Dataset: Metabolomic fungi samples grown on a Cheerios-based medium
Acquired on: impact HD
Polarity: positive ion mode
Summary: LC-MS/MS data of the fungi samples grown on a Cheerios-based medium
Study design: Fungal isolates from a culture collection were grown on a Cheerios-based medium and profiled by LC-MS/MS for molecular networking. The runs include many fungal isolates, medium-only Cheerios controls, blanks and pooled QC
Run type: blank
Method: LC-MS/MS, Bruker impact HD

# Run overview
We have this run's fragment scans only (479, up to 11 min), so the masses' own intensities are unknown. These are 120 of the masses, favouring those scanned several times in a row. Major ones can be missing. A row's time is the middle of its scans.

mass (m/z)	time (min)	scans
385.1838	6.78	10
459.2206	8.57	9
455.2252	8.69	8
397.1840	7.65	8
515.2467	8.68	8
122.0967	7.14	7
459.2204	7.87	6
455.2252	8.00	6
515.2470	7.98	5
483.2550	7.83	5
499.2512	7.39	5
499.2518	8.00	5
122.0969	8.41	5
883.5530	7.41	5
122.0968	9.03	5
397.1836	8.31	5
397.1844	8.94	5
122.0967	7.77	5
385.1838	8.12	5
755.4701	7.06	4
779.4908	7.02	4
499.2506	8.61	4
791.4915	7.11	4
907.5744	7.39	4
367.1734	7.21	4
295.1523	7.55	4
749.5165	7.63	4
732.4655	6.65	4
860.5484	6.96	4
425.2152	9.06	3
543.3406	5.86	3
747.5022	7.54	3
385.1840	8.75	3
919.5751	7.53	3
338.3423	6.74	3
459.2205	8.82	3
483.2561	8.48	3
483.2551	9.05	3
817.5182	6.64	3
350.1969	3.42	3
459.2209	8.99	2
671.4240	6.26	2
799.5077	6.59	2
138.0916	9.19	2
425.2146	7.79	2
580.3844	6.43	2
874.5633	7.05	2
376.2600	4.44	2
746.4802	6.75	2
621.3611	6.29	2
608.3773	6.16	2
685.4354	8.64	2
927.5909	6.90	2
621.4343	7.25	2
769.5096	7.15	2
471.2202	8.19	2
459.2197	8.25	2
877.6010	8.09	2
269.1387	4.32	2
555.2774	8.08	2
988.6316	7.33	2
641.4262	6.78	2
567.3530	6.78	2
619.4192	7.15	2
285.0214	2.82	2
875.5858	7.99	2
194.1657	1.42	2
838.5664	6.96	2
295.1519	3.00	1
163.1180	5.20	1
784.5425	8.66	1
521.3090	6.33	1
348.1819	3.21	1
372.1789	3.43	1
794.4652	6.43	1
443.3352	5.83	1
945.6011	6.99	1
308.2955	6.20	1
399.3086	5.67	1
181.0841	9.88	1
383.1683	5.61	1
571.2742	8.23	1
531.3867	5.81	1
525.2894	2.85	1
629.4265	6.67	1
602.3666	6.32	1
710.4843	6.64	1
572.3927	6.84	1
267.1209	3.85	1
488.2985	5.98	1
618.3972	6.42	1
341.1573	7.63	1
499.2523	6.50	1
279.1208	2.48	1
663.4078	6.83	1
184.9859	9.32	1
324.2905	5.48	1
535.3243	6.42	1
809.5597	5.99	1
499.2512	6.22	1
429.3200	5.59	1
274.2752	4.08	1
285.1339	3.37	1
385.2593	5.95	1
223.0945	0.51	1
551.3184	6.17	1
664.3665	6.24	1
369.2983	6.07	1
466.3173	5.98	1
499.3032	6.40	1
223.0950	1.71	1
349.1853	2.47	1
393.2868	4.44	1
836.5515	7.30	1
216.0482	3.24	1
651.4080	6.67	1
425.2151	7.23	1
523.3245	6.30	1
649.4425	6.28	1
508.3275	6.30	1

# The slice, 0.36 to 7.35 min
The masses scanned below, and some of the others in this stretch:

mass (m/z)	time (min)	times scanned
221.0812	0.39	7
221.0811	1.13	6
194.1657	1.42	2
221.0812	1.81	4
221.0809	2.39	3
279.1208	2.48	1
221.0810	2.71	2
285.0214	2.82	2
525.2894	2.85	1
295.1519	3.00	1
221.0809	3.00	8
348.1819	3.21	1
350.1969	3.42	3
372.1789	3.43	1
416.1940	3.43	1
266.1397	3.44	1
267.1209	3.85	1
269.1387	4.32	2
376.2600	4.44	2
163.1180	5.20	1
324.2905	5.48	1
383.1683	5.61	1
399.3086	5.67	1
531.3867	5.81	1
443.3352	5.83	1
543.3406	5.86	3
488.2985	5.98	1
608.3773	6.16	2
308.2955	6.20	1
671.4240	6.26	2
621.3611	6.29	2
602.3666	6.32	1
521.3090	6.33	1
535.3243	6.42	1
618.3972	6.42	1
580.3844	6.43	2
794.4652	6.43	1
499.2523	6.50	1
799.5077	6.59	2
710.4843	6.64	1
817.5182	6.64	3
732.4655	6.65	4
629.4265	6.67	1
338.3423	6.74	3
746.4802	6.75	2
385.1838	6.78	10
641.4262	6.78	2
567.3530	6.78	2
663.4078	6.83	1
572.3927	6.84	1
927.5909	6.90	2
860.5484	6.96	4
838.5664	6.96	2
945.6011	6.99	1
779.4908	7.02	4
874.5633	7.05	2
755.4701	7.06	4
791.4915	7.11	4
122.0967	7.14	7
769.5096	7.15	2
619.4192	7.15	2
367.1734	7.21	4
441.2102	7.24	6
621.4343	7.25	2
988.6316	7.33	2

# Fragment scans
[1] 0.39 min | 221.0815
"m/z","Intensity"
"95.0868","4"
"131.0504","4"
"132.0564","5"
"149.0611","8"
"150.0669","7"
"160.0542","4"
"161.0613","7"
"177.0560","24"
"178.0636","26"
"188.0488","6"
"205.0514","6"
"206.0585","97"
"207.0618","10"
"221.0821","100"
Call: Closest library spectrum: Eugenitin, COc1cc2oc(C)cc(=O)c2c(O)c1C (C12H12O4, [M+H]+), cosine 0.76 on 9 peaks; too weak to name it. Formula candidates: C13H9N4+ 0.52. If right, neutral C13H8N4, [M+H]+.

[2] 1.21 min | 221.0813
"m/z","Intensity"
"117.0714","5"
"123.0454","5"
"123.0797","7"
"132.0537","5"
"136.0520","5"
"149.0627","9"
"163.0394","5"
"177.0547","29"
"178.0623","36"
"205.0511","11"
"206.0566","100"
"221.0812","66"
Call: The ion is C12H13O4+. (p = 1.00). Class: Benzopyrans.
Peak formulas, by exact mass: 123.0797 = C8H11O+ | 163.0394 = C9H7O3+ | 177.0547 = C10H9O3+ | 221.0812 = C12H13O4+ precursor

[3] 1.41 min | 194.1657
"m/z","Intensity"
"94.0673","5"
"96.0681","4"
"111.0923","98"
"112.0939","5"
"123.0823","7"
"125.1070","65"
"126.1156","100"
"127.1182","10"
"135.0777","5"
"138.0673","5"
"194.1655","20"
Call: The ion is C11H20N3+. (p = 0.99).
Peak formulas, by exact mass: 111.0923 = C6H11N2+ | 125.1070 = C7H13N2+ | 194.1655 = C11H20N3+ precursor

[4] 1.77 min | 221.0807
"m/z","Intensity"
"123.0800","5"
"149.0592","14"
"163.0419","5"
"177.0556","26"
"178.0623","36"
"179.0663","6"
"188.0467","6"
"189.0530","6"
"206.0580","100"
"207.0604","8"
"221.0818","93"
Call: The ion is C12H13O4+. (p = 1.00). Class: Benzopyrans.
Peak formulas, by exact mass: 123.0800 = C8H11O+ | 149.0592 = C9H9O2+ | 177.0556 = C10H9O3+ | 189.0530 = C11H9O3+ | 221.0818 = C12H13O4+ precursor

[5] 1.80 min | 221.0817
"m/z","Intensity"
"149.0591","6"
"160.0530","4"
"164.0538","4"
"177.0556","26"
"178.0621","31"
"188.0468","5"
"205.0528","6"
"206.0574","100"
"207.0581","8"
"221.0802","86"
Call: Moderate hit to Eugenitin, c12c(O)c(C)c(OC)cc1oc(C)cc2=O; C12H12O4 as [M+H]+. The formula is firmer than the structure. Belongs to Organoheterocyclic compounds / Benzopyrans.
Peak formulas, by exact mass: 149.0591 = C9H9O2+ | 177.0556 = C10H9O3+ | 221.0802 = C12H13O4+ precursor

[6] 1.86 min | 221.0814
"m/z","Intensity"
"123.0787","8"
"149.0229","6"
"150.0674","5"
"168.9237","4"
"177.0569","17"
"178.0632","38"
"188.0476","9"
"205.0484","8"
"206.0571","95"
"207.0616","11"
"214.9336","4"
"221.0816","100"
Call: Formula C12H12O4, ion [M+H]+. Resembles Eugenitin (COc1cc2oc(C)cc(=O)c2c(O)c1C) but not peak for peak; possibly an isomer. Belongs to Organoheterocyclic compounds > Benzopyrans.
Peak formulas, by exact mass: 205.0484 = C11H9O4+ | 221.0816 = C12H13O4+ precursor

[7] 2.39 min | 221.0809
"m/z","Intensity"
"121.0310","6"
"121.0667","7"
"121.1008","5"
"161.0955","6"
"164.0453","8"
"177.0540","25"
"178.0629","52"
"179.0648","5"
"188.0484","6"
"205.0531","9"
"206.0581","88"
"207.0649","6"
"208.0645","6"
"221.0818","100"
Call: The ion is C12H13O4+. (p = 1.00). Class: Benzopyrans.
Peak formulas, by exact mass: 121.1008 = C9H13+ | 177.0540 = C10H9O3+ | 207.0649 = C11H11O4+ | 221.0818 = C12H13O4+ precursor

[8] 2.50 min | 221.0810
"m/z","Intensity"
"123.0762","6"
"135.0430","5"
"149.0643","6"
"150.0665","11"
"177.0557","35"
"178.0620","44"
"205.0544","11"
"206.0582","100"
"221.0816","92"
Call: [M+H]+ of C12H12O4. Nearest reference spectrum Eugenitin, O=c1cc(C)oc2cc(OC)c(C)c(O)c12; the fit is partial, so an isomer is as likely. Class: Benzopyrans.
Peak formulas, by exact mass: 177.0557 = C10H9O3+ | 221.0816 = C12H13O4+ precursor

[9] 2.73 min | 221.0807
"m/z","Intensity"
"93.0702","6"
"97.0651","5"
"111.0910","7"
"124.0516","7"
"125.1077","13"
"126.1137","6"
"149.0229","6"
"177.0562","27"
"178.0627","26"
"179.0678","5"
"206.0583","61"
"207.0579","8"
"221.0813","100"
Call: Likely formula C12H12O4 ([M+H]+, ion C12H13O4+). (p = 0.94). Class: Benzopyrans.
Chance of each structure for C12H12O4 [M+H]+: Eugenitin, COc1cc2oc(C)cc(=O)c2c(O)c1C 22% | Isoeugenitin, COc1cc(O)c2c(=O)cc(C)oc2c1C 4% | 7-hydroxy-5-methoxy-2,3-dimethylchromone, COc1cc(O)cc2oc(C)c(C)c(=O)c12 3% | not listed 71%
Peak formulas, by exact mass: 93.0702 = C7H9+ | 97.0651 = C6H9O+ | 149.0229 = C8H5O3+ | 221.0813 = C12H13O4+ precursor

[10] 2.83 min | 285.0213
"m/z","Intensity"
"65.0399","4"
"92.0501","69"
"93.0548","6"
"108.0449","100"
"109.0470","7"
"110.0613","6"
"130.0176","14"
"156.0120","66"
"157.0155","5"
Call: C10H9ClN4O2S, seen as [M+H]+. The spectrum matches Sulfachloropyridazine, c1(S(=O)(=O)Nc2ccc(Cl)nn2)ccc(N)cc1 (MSI level 2). Belongs to Benzene and substituted derivatives.
Peak formulas, by exact mass: 92.0501 = C6H6N+ | 108.0449 = C6H6NO+ | 156.0120 = C6H6NO2S+

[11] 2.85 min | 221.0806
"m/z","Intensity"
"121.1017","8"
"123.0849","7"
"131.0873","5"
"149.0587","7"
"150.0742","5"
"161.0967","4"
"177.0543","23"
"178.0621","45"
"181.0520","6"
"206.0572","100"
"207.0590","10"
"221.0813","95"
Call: The ion is C12H13O4+. (p = 1.00). Class: Benzopyrans.
Peak formulas, by exact mass: 121.1017 = C9H13+ | 149.0587 = C9H9O2+ | 177.0543 = C10H9O3+ | 221.0813 = C12H13O4+ precursor

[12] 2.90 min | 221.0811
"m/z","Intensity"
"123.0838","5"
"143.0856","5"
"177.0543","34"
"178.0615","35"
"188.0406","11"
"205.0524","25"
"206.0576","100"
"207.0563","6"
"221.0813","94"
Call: The ion is C12H13O4+. (p = 1.00). Class: Benzopyrans.
Peak formulas, by exact mass: 143.0856 = C11H11+ | 177.0543 = C10H9O3+ | 221.0813 = C12H13O4+ precursor

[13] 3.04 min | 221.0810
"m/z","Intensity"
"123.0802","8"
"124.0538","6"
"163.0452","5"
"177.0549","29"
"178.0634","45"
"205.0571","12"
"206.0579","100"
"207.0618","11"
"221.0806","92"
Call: The ion is C12H13O4+. (p = 1.00). Class: Benzopyrans.
Peak formulas, by exact mass: 123.0802 = C8H11O+ | 177.0549 = C10H9O3+ | 221.0806 = C12H13O4+ precursor

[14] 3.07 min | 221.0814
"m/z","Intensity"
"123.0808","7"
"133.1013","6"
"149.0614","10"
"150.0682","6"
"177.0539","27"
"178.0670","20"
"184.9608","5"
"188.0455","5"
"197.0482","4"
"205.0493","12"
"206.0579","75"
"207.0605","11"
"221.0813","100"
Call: C12H12O4, [M+H]+: Eugenitin or an isomer (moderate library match). COc1cc2oc(C)cc(=O)c2c(O)c1C. (Benzopyrans).
Peak formulas, by exact mass: 177.0539 = C10H9O3+ | 205.0493 = C11H9O4+ | 221.0813 = C12H13O4+ precursor

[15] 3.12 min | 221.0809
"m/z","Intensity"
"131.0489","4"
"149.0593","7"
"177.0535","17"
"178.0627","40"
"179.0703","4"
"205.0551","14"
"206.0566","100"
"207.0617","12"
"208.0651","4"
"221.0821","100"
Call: The ion is C12H13O4+. (p = 1.00). Class: Benzopyrans.
Peak formulas, by exact mass: 131.0489 = C9H7O+ | 149.0593 = C9H9O2+ | 177.0535 = C10H9O3+ | 179.0703 = C10H11O3+ | 221.0821 = C12H13O4+ precursor

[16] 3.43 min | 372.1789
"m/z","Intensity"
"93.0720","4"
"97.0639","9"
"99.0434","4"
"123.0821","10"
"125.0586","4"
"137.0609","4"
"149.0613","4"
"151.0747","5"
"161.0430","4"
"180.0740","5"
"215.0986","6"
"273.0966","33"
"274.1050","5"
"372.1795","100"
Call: Ion formula probably C19H27NNaO5+. This ion alone may not settle the call. (p = 0.70).
Peak formulas, by exact mass: 97.0639 = C6H9O+ | 99.0434 = C5H7O2+ | 125.0586 = C7H9O2+ | 151.0747 = C9H11O2+ | 372.1795 = C19H27NNaO5+ precursor

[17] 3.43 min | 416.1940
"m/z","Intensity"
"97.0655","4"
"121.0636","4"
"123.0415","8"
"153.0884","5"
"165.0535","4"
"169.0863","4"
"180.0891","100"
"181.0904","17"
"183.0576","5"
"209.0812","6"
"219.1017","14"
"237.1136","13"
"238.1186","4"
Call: Ion formula probably C20H26N5O5+. This ion alone may not settle the call. (p = 0.57).
Peak formulas, by exact mass: 97.0655 = C6H9O+ | 121.0636 = C8H9O+ | 165.0535 = C9H9O3+ | 169.0863 = C9H13O3+ | 219.1017 = C13H15O3+

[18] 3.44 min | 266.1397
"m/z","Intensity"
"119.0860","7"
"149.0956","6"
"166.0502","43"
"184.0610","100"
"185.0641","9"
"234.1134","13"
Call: Ion formula probably C14H20NO4+. This spectrum alone may not be enough to confirm it. (p = 0.77).
Peak formulas, by exact mass: 119.0860 = C9H11+ | 149.0956 = C10H13O+ | 166.0502 = C8H8NO3+ | 184.0610 = C8H10NO4+ | 234.1134 = C13H16NO3+

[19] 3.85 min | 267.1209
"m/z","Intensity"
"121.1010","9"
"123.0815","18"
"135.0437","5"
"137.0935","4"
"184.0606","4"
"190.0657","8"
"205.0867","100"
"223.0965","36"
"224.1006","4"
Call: Ion formula probably C14H19O5+. A better scan would help confirm this. (p = 0.61).
Peak formulas, by exact mass: 121.1010 = C9H13+ | 123.0815 = C8H11O+ | 135.0437 = C8H7O2+ | 205.0867 = C12H13O3+ | 223.0965 = C12H15O4+

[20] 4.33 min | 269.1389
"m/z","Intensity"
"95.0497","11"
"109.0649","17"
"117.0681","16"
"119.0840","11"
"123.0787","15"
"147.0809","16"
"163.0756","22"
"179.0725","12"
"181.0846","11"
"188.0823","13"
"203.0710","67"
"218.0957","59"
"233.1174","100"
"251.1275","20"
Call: Likely formula C14H20O5 ([M+H]+, ion C14H21O5+). (p = 0.93).
Peak formulas, by exact mass: 95.0497 = C6H7O+ | 109.0649 = C7H9O+ | 119.0840 = C9H11+ | 147.0809 = C10H11O+ | 163.0756 = C10H11O2+ | 181.0846 = C10H13O3+ | 203.0710 = C12H11O3+ | 233.1174 = C14H17O3+ | 251.1275 = C14H19O4+

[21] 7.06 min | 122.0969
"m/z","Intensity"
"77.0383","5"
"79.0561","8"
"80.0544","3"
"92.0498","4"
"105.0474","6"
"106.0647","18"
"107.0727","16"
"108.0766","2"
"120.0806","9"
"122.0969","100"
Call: Likely formula C8H11N ([M+H]+, ion C8H12N+). (p = 1.00). Class: Pyridines and derivatives.
Chance of each structure for C8H11N [M+H]+: 2,4,6-Trimethylpyridine, Cc1cc(C)nc(C)c1 38% | 2,3,6-trimethylpyridine, Cc1ccc(C)c(C)n1 4% | not listed 58%
Peak formulas, by exact mass: 77.0383 = C6H5+ | 92.0498 = C6H6N+ | 106.0647 = C7H8N+ | 122.0969 = C8H12N+ precursor

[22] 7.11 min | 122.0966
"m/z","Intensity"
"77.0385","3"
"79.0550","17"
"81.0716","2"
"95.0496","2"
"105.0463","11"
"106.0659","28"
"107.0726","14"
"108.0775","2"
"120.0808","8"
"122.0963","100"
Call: Likely formula C8H11N ([M+H]+, ion C8H12N+). (p = 1.00). Class: Pyridines and derivatives.
Chance of each structure for C8H11N [M+H]+: 2,4,6-Trimethylpyridine, Cc1cc(C)nc(C)c1 38% | 2,3,6-trimethylpyridine, Cc1ccc(C)c(C)n1 4% | not listed 58%
Peak formulas, by exact mass: 77.0385 = C6H5+ | 79.0550 = C6H7+ | 106.0659 = C7H8N+ | 122.0963 = C8H12N+ precursor

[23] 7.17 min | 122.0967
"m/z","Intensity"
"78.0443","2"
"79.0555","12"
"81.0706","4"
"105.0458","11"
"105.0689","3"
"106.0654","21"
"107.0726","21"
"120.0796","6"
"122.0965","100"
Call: Likely formula C8H11N ([M+H]+, ion C8H12N+). (p = 0.98). Class: Pyridines and derivatives.
Chance of each structure for C8H11N [M+H]+: 2,4,6-Trimethylpyridine, Cc1cc(C)nc(C)c1 38% | 2,3,6-trimethylpyridine, Cc1ccc(C)c(C)n1 4% | not listed 58%
Peak formulas, by exact mass: 81.0706 = C6H9+ | 105.0689 = C8H9+ | 106.0654 = C7H8N+ | 122.0965 = C8H12N+ precursor

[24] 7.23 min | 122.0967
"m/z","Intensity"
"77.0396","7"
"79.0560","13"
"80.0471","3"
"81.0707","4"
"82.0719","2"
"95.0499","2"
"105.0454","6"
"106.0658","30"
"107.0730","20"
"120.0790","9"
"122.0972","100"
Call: Likely formula C8H11N ([M+H]+, ion C8H12N+). (p = 0.89).
Chance of each structure for C8H11N [M+H]+: 2,4,6-Trimethylpyridine, Cc1cc(C)nc(C)c1 21% | 3,5-Xylidine, Cc1cc(C)cc(N)c1 4% | 2,3-Xylidine, Cc1cccc(N)c1C 3% | 2,4-Dimethylaniline, Cc1ccc(N)c(C)c1 3% | not listed 69%
Peak formulas, by exact mass: 77.0396 = C6H5+ | 81.0707 = C6H9+ | 106.0658 = C7H8N+ | 122.0972 = C8H12N+ precursor

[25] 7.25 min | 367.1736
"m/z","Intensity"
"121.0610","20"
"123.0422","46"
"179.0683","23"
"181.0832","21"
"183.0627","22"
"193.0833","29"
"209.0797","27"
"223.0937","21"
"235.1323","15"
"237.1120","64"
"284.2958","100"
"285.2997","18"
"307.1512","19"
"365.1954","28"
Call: Ion formula probably C19H27O7+. A better scan would help confirm this. Much of the strong signal is not assigned to this ion.

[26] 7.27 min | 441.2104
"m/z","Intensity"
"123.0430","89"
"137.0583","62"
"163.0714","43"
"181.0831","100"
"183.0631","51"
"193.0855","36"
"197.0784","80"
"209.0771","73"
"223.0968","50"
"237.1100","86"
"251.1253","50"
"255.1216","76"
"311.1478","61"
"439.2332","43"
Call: Likely formula C20H34O9 ([M+Na]+, ion C20H34NaO9+). A better scan would help confirm this. (p = 0.80).
Peak formulas, by exact mass: 163.0714 = C8H12NaO2+ | 181.0831 = C8H14NaO3+ | 183.0631 = C7H12NaO4+ | 193.0855 = C11H13O3+ | 223.0968 = C12H15O4+

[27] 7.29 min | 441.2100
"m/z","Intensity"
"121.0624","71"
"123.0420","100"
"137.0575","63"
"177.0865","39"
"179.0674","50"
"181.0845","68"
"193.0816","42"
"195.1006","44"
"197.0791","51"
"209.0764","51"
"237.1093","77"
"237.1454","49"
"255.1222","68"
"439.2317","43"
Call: Likely formula C20H34O9 ([M+Na]+, ion C20H34NaO9+). A better scan would help confirm this. (p = 0.77).
Peak formulas, by exact mass: 121.0624 = C6H10NaO+ | 179.0674 = C8H12NaO3+ | 193.0816 = C9H14NaO3+ | 237.1454 = C12H22NaO3+

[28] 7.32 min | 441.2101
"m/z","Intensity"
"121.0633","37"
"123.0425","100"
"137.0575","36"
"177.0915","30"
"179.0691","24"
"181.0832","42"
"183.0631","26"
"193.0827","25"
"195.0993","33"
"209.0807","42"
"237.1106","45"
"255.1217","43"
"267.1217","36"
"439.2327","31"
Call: Likely formula C20H34O9 ([M+Na]+, ion C20H34NaO9+). A better scan would help confirm this. (p = 0.75).
Peak formulas, by exact mass: 177.0915 = C11H13O2+ | 179.0691 = C10H11O3+ | 181.0832 = C8H14NaO3+ | 183.0631 = C7H12NaO4+ | 193.0827 = C9H14NaO3+

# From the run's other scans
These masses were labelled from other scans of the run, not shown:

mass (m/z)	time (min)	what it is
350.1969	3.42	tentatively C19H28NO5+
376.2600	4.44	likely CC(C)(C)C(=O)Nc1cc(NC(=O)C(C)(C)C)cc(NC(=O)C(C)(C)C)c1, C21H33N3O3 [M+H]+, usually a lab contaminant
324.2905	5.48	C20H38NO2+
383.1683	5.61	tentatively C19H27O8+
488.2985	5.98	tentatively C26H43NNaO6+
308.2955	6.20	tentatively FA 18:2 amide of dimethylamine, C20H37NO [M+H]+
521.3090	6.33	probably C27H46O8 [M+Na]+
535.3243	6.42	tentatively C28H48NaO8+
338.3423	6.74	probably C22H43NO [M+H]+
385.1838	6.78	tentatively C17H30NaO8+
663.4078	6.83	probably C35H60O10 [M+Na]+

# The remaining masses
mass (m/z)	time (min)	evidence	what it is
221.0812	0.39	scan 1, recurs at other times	unknown (perhaps background, or a peak's tail)
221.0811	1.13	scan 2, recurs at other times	C12H13O4+ (perhaps background, or a peak's tail)
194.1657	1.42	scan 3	C11H20N3+
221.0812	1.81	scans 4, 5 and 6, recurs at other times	tentatively Eugenitin or an isomer, C12H12O4 [M+H]+ (perhaps background, or a peak's tail)
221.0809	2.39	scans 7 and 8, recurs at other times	tentatively Eugenitin or an isomer, C12H12O4 [M+H]+ (perhaps background, or a peak's tail)
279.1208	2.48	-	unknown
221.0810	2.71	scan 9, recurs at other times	probably C12H12O4 [M+H]+ (perhaps background, or a peak's tail)
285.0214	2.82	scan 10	putatively Sulfachloropyridazine, C10H9ClN4O2S [M+H]+, often an added standard
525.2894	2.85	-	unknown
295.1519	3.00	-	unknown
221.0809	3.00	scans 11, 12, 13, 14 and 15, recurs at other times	tentatively Eugenitin or an isomer, C12H12O4 [M+H]+ (perhaps background, or a peak's tail)
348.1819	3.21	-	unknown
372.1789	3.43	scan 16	tentatively C19H27NNaO5+
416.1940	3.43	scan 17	tentatively C20H26N5O5+
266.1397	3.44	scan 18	tentatively C14H20NO4+
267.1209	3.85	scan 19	tentatively C14H19O5+
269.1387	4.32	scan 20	probably C14H20O5 [M+H]+
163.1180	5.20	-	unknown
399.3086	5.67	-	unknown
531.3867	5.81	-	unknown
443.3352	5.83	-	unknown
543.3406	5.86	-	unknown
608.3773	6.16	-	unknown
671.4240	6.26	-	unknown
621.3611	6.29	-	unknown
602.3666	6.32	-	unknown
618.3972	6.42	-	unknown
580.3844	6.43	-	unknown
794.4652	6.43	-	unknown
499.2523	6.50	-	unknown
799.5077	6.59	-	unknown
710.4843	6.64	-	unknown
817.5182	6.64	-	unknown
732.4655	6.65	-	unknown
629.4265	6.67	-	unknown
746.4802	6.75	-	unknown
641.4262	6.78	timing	probably [M+H]+ of the molecule that gives 663.4078 (C35H60O10)
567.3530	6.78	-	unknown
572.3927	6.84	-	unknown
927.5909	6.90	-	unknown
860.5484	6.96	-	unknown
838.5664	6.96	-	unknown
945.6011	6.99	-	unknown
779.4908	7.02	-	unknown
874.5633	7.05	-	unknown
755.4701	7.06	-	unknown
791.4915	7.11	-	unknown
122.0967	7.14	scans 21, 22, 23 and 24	probably C8H11N [M+H]+
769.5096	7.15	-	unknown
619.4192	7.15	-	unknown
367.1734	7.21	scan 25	tentatively C19H27O7+ (the spectrum may be mixed)
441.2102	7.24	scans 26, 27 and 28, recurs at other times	probably C20H34O9 [M+Na]+ (perhaps background, or a peak's tail)
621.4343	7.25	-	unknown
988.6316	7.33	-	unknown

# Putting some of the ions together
- At 6.83 min, 2 masses probably come from one molecule, C35H60O10: 663.4078 [M+Na]+ and 641.4262 [M+H]+.